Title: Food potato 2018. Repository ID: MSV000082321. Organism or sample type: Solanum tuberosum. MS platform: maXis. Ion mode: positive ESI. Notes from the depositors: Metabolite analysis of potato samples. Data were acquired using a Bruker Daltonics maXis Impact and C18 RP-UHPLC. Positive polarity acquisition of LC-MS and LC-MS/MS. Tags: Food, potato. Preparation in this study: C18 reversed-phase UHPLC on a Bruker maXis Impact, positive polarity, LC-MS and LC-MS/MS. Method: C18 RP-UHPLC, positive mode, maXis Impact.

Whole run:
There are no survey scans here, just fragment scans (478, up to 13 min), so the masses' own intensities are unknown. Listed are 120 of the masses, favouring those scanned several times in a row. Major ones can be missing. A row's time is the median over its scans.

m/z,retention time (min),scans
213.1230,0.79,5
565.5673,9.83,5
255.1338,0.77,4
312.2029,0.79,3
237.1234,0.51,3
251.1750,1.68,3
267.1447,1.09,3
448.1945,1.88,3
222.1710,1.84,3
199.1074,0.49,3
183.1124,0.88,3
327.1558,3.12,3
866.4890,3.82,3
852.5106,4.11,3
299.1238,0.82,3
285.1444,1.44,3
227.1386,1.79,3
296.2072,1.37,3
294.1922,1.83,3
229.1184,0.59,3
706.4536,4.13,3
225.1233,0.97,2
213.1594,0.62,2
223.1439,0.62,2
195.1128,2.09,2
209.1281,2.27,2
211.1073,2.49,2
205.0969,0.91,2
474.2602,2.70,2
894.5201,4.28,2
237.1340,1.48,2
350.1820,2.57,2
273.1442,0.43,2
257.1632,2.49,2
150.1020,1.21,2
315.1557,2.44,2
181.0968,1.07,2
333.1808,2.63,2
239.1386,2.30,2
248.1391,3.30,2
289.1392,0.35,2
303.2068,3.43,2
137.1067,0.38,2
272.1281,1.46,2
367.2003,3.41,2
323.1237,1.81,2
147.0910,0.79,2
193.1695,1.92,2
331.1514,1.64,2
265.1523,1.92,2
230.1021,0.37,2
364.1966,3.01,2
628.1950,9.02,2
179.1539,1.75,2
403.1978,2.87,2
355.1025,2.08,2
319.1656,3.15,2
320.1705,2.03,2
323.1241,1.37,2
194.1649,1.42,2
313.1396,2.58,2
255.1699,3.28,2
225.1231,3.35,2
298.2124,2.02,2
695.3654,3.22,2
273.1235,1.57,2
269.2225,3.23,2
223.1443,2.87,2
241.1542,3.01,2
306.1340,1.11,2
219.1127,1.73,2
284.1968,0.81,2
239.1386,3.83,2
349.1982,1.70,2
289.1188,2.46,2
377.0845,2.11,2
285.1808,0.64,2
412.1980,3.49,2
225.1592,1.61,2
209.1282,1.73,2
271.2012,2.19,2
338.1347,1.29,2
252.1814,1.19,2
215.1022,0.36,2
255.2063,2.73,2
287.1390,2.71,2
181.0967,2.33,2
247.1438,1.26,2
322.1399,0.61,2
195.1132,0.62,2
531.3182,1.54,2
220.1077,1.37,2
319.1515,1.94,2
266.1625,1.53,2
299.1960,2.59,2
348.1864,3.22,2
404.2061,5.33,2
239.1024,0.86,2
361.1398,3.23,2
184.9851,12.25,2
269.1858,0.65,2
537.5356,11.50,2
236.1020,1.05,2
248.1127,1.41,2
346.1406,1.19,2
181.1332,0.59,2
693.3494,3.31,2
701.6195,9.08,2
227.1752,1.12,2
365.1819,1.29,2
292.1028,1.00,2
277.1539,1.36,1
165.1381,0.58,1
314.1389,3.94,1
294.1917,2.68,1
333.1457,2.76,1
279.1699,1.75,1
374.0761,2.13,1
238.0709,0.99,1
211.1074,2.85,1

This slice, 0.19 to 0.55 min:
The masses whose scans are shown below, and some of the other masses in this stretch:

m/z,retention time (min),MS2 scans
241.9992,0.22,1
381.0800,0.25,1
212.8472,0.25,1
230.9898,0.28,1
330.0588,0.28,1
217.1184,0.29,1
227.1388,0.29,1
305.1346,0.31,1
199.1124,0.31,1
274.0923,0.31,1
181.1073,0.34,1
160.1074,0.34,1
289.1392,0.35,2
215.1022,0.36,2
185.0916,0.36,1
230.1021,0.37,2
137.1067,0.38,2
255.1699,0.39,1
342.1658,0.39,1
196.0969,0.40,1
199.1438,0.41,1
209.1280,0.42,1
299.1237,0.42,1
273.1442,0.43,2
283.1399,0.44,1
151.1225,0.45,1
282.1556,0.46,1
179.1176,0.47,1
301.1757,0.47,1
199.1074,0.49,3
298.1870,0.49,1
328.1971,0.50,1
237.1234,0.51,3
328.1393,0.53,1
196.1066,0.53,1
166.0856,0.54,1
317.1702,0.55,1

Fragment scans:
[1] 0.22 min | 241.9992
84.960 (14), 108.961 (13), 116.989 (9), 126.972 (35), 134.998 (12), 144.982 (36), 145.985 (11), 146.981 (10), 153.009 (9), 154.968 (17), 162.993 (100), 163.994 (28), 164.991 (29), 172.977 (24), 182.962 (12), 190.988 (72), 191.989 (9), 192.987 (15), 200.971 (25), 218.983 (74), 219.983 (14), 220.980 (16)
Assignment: Reads as inorganic or metal-containing ion. (p = 0.80)

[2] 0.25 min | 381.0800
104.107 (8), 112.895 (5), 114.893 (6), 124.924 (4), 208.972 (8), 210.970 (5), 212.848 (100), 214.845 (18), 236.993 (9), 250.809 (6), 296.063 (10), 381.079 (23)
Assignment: Reads as inorganic or metal-containing ion. (p = 0.80)

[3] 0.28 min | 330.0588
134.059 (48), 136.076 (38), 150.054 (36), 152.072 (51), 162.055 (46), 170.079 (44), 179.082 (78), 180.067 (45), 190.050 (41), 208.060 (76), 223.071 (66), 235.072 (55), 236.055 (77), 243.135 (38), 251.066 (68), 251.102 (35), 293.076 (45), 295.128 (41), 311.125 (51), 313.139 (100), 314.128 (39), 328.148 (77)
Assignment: Reads as metal adduct ion. (p = 0.59)

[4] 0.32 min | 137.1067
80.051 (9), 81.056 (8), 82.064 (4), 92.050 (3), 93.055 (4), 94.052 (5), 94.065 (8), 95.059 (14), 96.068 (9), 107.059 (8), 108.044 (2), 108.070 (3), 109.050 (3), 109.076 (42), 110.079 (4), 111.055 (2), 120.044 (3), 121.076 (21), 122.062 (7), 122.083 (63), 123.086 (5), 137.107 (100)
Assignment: Composition C8H13N2+; not identified further. (p = 1.00). Class: Diazines.
Peak formulas, by exact mass:
80.051 C5H6N+
82.064 C5H8N+
92.050 C6H6N+
94.065 C6H8N+
95.059 C5H7N2+
107.059 C6H7N2+
109.076 C6H9N2+
121.076 C7H9N2+
137.107 C8H13N2+ (precursor)

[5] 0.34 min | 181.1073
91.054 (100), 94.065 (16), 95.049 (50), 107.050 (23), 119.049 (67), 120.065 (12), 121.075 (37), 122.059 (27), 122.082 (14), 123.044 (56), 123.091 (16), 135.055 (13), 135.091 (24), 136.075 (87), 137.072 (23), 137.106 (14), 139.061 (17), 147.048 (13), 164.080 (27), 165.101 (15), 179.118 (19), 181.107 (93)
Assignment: Tentative composition C8H13N4O+. (p = 0.89).
Peak formulas, by exact mass:
94.065 C6H8N+
95.049 C6H7O+
121.075 C7H9N2+
122.059 C7H8NO+
123.091 C7H11N2+
135.055 C7H7N2O+
137.072 C7H9N2O+
139.061 C5H7N4O+
164.080 C8H10N3O+
181.107 C8H13N4O+ (precursor)

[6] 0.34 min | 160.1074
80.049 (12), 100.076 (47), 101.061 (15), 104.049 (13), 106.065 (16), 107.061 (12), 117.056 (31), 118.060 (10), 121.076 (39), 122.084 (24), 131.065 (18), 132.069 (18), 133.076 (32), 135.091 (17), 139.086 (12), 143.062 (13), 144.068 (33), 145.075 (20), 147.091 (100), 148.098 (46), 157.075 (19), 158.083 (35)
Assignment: By mass alone: 101.061 C5H9O2+. No formula scored well. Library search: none.

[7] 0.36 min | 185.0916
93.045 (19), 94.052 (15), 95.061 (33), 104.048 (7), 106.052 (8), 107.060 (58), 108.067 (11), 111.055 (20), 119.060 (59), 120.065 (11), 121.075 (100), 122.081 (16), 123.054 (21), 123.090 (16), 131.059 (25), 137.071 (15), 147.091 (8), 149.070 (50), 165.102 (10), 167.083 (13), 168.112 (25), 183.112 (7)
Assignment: C8H13N2O3+; most likely C8H12N2O3 as [M+H]+. No structure assigned. (p = 0.98). Class: Diazines.
Peak formulas, by exact mass:
93.045 C5H5N2+
95.061 C5H7N2+
104.048 C7H6N+
107.060 C6H7N2+
108.067 C3H10NO3+
111.055 C5H7N2O+
119.060 C7H7N2+
121.075 C7H9N2+
123.054 C6H7N2O+
123.090 C7H11N2+
131.059 C8H7N2+
137.071 C7H9N2O+
149.070 C8H9N2O+
167.083 C8H11N2O2+
Structure candidates for C8H12N2O3 [M+H]+, most likely first:
4-pyrazin-2-ylbutane-1,2,3-triol, OCC(O)C(O)Cc1cnccn1 49%
3-[3-(hydroxymethyl)pyrazin-2-yl]propane-1,2-diol, OCc1nccnc1CC(O)CO 4%
not listed 47%

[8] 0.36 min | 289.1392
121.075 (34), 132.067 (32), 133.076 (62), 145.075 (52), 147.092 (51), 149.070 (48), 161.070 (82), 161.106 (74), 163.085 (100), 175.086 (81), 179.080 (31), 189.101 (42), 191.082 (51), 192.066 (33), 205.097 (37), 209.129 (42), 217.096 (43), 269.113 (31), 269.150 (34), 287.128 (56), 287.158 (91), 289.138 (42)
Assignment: Composition C12H21N2O6+; not identified further. (p = 1.00). Class: Diazines.
Peak formulas, by exact mass:
121.075 C7H9N2+
133.076 C8H9N2+
145.075 C9H9N2+
149.070 C8H9N2O+
161.070 C9H9N2O+
161.106 C10H13N2+
163.085 C9H11N2O+
175.086 C10H11N2O+
179.080 C9H11N2O2+
189.101 C11H13N2O+
191.082 C10H11N2O2+
192.066 C10H10NO3+
205.097 C11H13N2O2+
209.129 C11H17N2O2+
217.096 C12H13N2O2+
289.138 C12H21N2O6+ (precursor)

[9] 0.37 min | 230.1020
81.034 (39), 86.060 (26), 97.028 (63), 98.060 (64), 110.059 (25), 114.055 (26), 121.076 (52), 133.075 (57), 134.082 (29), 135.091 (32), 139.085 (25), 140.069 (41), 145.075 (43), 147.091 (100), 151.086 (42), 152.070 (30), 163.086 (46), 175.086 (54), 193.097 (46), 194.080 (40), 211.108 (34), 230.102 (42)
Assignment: Tentative composition C10H16NO5+. Another ion of the same compound would help confirm this.

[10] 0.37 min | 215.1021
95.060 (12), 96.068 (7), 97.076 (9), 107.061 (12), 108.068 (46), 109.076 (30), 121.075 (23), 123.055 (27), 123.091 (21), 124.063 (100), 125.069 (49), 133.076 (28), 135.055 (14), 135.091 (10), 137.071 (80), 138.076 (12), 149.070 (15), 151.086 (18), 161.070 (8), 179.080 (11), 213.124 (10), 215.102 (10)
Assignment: C9H15N2O4+; most likely C9H14N2O4 as [M+H]+. No structure assigned. (p = 0.99). Class: Diazines.
Peak formulas, by exact mass:
95.060 C5H7N2+
97.076 C5H9N2+
107.061 C6H7N2+
109.076 C6H9N2+
121.075 C7H9N2+
123.055 C6H7N2O+
123.091 C7H11N2+
125.069 C6H9N2O+
133.076 C8H9N2+
135.055 C7H7N2O+
137.071 C7H9N2O+
149.070 C8H9N2O+
151.086 C8H11N2O+
161.070 C9H9N2O+
179.080 C9H11N2O2+
215.102 C9H15N2O4+ (precursor)
Structure candidates for C9H14N2O4 [M+H]+, most likely first:
1-(6-methylpyrazin-2-yl)butane-1,2,3,4-tetrol, Cc1cncc(C(O)C(O)C(O)CO)n1 21%
1-(5-methylpyrazin-2-yl)butane-1,2,3,4-tetrol, Cc1cnc(C(O)C(O)C(O)CO)cn1 11%
not listed 68%

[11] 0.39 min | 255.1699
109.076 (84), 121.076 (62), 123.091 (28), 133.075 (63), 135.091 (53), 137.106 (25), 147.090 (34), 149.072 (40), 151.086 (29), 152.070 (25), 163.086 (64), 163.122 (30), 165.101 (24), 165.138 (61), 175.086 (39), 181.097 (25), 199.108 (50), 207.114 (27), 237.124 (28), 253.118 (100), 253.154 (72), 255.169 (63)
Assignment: Precursor loses C4H8 to 199.108. By mass alone: 165.138 C10H17N2+, 109.076 C6H9N2+. No formula scored well. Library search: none.

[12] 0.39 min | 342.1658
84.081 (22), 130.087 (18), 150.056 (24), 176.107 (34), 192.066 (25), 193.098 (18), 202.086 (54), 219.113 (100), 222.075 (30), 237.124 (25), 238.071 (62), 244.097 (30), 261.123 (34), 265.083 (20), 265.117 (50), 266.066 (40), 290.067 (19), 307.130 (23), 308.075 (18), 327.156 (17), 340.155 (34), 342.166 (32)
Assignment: Tentative composition C15H24N3O6+. (p = 0.61).
Peak formulas, by exact mass:
84.081 C5H10N+
130.087 C6H12NO2+
176.107 C11H14NO+
192.066 C10H10NO3+
193.098 C10H13N2O2+
202.086 C12H12NO2+
219.113 C12H15N2O2+
222.075 C11H12NO4+
237.124 C12H17N2O3+
238.071 C11H12NO5+
244.097 C14H14NO3+
261.123 C14H17N2O3+
265.083 C12H13N2O5+
265.117 C13H17N2O4+
307.130 C15H19N2O5+
342.166 C15H24N3O6+ (precursor)

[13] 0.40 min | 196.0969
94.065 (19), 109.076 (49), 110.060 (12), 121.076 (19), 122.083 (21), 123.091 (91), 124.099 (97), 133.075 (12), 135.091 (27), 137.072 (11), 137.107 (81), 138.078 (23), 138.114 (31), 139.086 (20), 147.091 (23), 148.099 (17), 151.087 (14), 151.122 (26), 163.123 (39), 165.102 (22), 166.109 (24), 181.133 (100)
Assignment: Tentative composition C10H14NO3+. Another ion of the same compound would help confirm this. Much of the strong signal is not assigned to this ion.

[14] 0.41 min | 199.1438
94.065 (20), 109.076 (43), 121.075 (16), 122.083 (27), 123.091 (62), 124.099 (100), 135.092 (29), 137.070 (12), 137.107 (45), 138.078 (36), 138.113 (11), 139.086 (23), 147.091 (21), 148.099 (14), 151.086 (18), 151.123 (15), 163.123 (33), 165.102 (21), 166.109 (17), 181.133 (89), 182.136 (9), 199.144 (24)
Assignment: Composition C10H19N2O2+; not identified further. (p = 0.99).
Peak formulas, by exact mass:
94.065 C6H8N+
109.076 C6H9N2+
121.075 C7H9N2+
123.091 C7H11N2+
137.070 C7H9N2O+
137.107 C8H13N2+
139.086 C7H11N2O+
151.086 C8H11N2O+
151.123 C9H15N2+
163.123 C10H15N2+
165.102 C9H13N2O+
181.133 C10H17N2O+
199.144 C10H19N2O2+ (precursor)

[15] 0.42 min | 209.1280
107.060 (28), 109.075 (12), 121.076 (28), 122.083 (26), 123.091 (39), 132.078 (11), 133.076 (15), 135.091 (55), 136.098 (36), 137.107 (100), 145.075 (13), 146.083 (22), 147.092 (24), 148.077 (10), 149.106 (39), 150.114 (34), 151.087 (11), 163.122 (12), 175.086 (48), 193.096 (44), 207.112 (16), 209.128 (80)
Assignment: Composition C11H17N2O2+; not identified further. (p = 0.98).
Peak formulas, by exact mass:
107.060 C6H7N2+
109.075 C6H9N2+
121.076 C7H9N2+
123.091 C7H11N2+
133.076 C8H9N2+
137.107 C8H13N2+
145.075 C9H9N2+
148.077 C9H10NO+
151.087 C8H11N2O+
163.122 C10H15N2+
175.086 C10H11N2O+
193.096 C10H13N2O2+
209.128 C11H17N2O2+ (precursor)

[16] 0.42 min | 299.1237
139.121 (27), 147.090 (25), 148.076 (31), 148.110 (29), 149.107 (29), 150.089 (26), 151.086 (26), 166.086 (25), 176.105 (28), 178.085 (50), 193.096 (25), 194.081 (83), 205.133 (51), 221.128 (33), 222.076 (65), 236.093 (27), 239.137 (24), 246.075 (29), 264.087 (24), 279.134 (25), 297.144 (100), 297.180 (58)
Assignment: Reads as calcium adduct ion (CaC10H24N2O4Na+). (p = 0.50)

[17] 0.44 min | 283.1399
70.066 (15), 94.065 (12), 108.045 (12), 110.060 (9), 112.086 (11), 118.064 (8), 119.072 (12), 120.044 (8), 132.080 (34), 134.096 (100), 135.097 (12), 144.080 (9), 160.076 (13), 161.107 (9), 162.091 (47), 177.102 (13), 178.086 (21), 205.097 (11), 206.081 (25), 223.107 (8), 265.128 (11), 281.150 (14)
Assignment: C12H19N4O4+; most likely C12H18N4O4 as [M+H]+. No structure assigned. (p = 0.92). Class: Carboxylic acids and derivatives.
Peak formulas, by exact mass:
70.066 C4H8N+
94.065 C6H8N+
108.045 C6H6NO+
110.060 C6H8NO+
112.086 C5H10N3+
118.064 C8H8N+
120.044 C7H6NO+
132.080 C9H10N+
134.096 C9H12N+
144.080 C10H10N+
160.076 C10H10NO+
161.107 C10H13N2+
162.091 C10H12NO+
177.102 C10H13N2O+
178.086 C10H12NO2+
205.097 C11H13N2O2+
206.081 C11H12NO3+
223.107 C11H15N2O3+
265.128 C12H17N4O3+

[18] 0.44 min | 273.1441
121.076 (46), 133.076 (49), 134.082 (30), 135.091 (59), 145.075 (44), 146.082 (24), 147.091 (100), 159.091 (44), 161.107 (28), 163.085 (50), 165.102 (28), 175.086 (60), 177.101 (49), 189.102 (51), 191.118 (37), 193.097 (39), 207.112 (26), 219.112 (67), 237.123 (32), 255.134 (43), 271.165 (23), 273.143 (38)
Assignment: C12H21N2O5+; most likely C12H20N2O5 as [M+H]+. No structure assigned. (p = 0.99). Class: Diazines.
Peak formulas, by exact mass:
121.076 C7H9N2+
133.076 C8H9N2+
134.082 C5H12NO3+
145.075 C9H9N2+
146.082 C6H12NO3+
159.091 C10H11N2+
161.107 C10H13N2+
163.085 C9H11N2O+
165.102 C9H13N2O+
175.086 C10H11N2O+
177.101 C10H13N2O+
189.102 C11H13N2O+
191.118 C11H15N2O+
193.097 C10H13N2O2+
207.112 C11H15N2O2+
219.112 C12H15N2O2+
237.123 C12H17N2O3+
255.134 C12H19N2O4+
273.143 C12H21N2O5+ (precursor)
Structure candidates for C12H20N2O5 [M+H]+, most likely first:
4-[5-(3,4-dihydroxybutyl)pyrazin-2-yl]butane-1,2,3-triol, OCC(O)CCc1cnc(CC(O)C(O)CO)cn1 18%
not listed 82%

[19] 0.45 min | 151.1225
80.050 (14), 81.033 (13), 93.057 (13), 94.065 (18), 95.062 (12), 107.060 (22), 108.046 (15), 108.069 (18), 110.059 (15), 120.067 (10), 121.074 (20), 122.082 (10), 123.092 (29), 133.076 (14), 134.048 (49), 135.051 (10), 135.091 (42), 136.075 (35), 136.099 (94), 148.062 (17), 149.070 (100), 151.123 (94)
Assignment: C9H15N2+; most likely C9H14N2 as [M+H]+. No structure assigned.

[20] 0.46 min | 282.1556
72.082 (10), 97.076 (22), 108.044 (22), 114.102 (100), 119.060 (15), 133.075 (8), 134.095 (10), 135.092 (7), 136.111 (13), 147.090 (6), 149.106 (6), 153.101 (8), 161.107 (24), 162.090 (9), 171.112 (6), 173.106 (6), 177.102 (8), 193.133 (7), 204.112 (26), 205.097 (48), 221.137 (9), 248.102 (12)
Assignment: By mass alone: 97.076 C5H9N2+, 72.082 C4H10N+. Candidate ion formulas, none certain: C12H20N5O3+, score 0.32. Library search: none.

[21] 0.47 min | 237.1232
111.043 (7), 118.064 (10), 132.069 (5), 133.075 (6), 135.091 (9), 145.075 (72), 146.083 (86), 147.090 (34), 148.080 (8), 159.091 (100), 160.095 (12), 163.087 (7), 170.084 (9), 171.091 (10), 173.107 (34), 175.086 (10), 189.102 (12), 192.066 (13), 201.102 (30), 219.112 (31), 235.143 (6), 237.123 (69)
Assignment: Comes out with scan 18, and the two masses fit one molecule, C12H20N2O5, as [M+H]+ there and [M+H-2H2O]+ here. That would make the ion C12H17N2O3+.
Peak formulas, by exact mass:
111.043 C6H7O2+
118.064 C8H8N+
133.075 C8H9N2+
145.075 C9H9N2+
159.091 C10H11N2+
163.087 C9H11N2O+
171.091 C11H11N2+
173.107 C11H13N2+
175.086 C10H11N2O+
189.102 C11H13N2O+
192.066 C10H10NO3+
201.102 C12H13N2O+
219.112 C12H15N2O2+
237.123 C12H17N2O3+ (precursor)

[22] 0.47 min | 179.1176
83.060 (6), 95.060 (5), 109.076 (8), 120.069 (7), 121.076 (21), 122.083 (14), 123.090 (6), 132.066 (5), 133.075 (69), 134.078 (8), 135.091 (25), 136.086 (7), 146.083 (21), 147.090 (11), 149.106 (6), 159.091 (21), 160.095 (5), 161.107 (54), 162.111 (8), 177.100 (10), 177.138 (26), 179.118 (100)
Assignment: Composition C10H15N2O+; not identified further. (p = 0.99).
Peak formulas, by exact mass:
83.060 C4H7N2+
95.060 C5H7N2+
109.076 C6H9N2+
121.076 C7H9N2+
123.090 C7H11N2+
133.075 C8H9N2+
161.107 C10H13N2+
179.118 C10H15N2O+ (precursor)

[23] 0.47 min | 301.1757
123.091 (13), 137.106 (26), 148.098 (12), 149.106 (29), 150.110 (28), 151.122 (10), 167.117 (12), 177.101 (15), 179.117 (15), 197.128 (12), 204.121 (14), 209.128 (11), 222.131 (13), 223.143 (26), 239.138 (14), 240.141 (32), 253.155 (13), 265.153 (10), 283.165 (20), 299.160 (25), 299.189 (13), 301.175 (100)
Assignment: Tentative composition C14H25N2O5+. (p = 0.54).
Peak formulas, by exact mass:
123.091 C7H11N2+
137.106 C8H13N2+
151.122 C9H15N2+
167.117 C9H15N2O+
179.117 C10H15N2O+
197.128 C10H17N2O2+
204.121 C9H18NO4+
209.128 C11H17N2O2+
222.131 C9H20NO5+
223.143 C12H19N2O2+
239.138 C12H19N2O3+
253.155 C13H21N2O3+
265.153 C14H21N2O3+
283.165 C14H23N2O4+
301.175 C14H25N2O5+ (precursor)
Structure candidates for C14H24N2O5 [M+H]+, most likely first:
CC12CN3CC(C)(CN(C1)C3C(O)C(O)C(O)CO)C2=O 23%
not listed 77%

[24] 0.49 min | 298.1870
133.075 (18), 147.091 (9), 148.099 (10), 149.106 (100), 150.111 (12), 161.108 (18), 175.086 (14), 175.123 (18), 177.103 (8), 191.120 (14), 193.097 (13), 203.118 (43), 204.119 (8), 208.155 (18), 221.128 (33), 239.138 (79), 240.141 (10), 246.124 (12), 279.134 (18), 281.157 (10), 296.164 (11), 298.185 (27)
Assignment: Tentative composition C13H24N5O3+. (p = 0.51).
Peak formulas, by exact mass:
133.075 C8H9N2+
161.108 C10H13N2+
175.086 C10H11N2O+
175.123 C11H15N2+
177.103 C10H13N2O+
193.097 C10H13N2O2+
203.118 C12H15N2O+
208.155 C10H18N5+
221.128 C12H17N2O2+
239.138 C12H19N2O3+
298.185 C13H24N5O3+ (precursor)

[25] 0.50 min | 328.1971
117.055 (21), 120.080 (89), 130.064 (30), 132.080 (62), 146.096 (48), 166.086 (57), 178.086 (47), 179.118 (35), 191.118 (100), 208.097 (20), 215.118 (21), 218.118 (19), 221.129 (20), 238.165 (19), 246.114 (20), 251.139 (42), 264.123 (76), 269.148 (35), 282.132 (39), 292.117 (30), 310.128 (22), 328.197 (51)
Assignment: By mass alone: 132.080 C9H10N+. No formula scored well. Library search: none.

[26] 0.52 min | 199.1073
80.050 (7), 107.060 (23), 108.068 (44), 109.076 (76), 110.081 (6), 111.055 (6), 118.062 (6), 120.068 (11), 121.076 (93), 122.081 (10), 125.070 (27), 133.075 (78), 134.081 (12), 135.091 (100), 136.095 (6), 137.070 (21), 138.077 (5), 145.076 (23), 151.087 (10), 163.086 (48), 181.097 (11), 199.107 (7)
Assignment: C9H15N2O3+; most likely C9H14N2O3 as [M+H]+. No structure assigned. (p = 1.00). Class: Diazines.
Peak formulas, by exact mass:
80.050 C5H6N+
107.060 C6H7N2+
109.076 C6H9N2+
111.055 C5H7N2O+
121.076 C7H9N2+
125.070 C6H9N2O+
133.075 C8H9N2+
137.070 C7H9N2O+
145.076 C9H9N2+
151.087 C8H11N2O+
163.086 C9H11N2O+
181.097 C9H13N2O2+
199.107 C9H15N2O3+ (precursor)
Structure candidates for C9H14N2O3 [M+H]+, most likely first:
2-Methyl-3-(2',3',4'-trihydroxybutyl)pyrazine, Cc1nccnc1CC(O)C(O)CO 36%
4-(6-methylpyrazin-2-yl)butane-1,2,3-triol, Cc1cncc(CC(O)C(O)CO)n1 17%
not listed 47%

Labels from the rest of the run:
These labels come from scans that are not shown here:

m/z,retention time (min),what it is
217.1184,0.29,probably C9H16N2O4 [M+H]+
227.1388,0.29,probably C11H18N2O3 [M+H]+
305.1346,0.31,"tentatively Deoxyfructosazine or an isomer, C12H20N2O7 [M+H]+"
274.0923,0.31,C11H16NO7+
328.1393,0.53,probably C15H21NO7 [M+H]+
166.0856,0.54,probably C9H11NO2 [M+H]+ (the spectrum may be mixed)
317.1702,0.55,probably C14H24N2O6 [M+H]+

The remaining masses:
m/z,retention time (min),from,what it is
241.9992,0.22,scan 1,probably an inorganic or metal-containing ion
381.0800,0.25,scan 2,probably an inorganic or metal-containing ion
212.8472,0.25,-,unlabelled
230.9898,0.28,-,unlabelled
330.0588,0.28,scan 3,probably a metal adduct ion
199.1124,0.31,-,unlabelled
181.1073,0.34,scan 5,tentatively C8H13N4O+
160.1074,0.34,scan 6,unlabelled
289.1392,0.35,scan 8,C12H21N2O6+
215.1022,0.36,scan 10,probably C9H14N2O4 [M+H]+
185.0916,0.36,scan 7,probably C8H12N2O3 [M+H]+
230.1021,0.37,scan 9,tentatively C10H16NO5+
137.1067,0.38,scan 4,C8H13N2+
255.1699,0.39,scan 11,unlabelled
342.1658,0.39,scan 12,tentatively C15H24N3O6+
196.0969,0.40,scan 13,tentatively C10H14NO3+ (the spectrum may be mixed)
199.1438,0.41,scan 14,C10H19N2O2+
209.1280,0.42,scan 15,C11H17N2O2+
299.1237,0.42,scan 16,probably a calcium adduct ion
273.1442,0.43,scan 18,probably C12H20N2O5 [M+H]+
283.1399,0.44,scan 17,probably C12H18N4O4 [M+H]+
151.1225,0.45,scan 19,probably C9H14N2 [M+H]+
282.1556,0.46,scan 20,unlabelled
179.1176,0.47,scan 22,C10H15N2O+
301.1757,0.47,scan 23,tentatively C14H25N2O5+
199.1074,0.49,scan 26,probably C9H14N2O3 [M+H]+
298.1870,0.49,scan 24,tentatively C13H24N5O3+
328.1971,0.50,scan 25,unlabelled
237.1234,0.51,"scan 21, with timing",probably [M+H-2H2O]+ of the molecule that gives 273.1442 (C12H20N2O5)
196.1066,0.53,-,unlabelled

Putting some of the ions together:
- At 0.43 min, 2 masses probably come from one molecule, C12H20N2O5: 273.1442 [M+H]+ and 237.1234 [M+H-2H2O]+.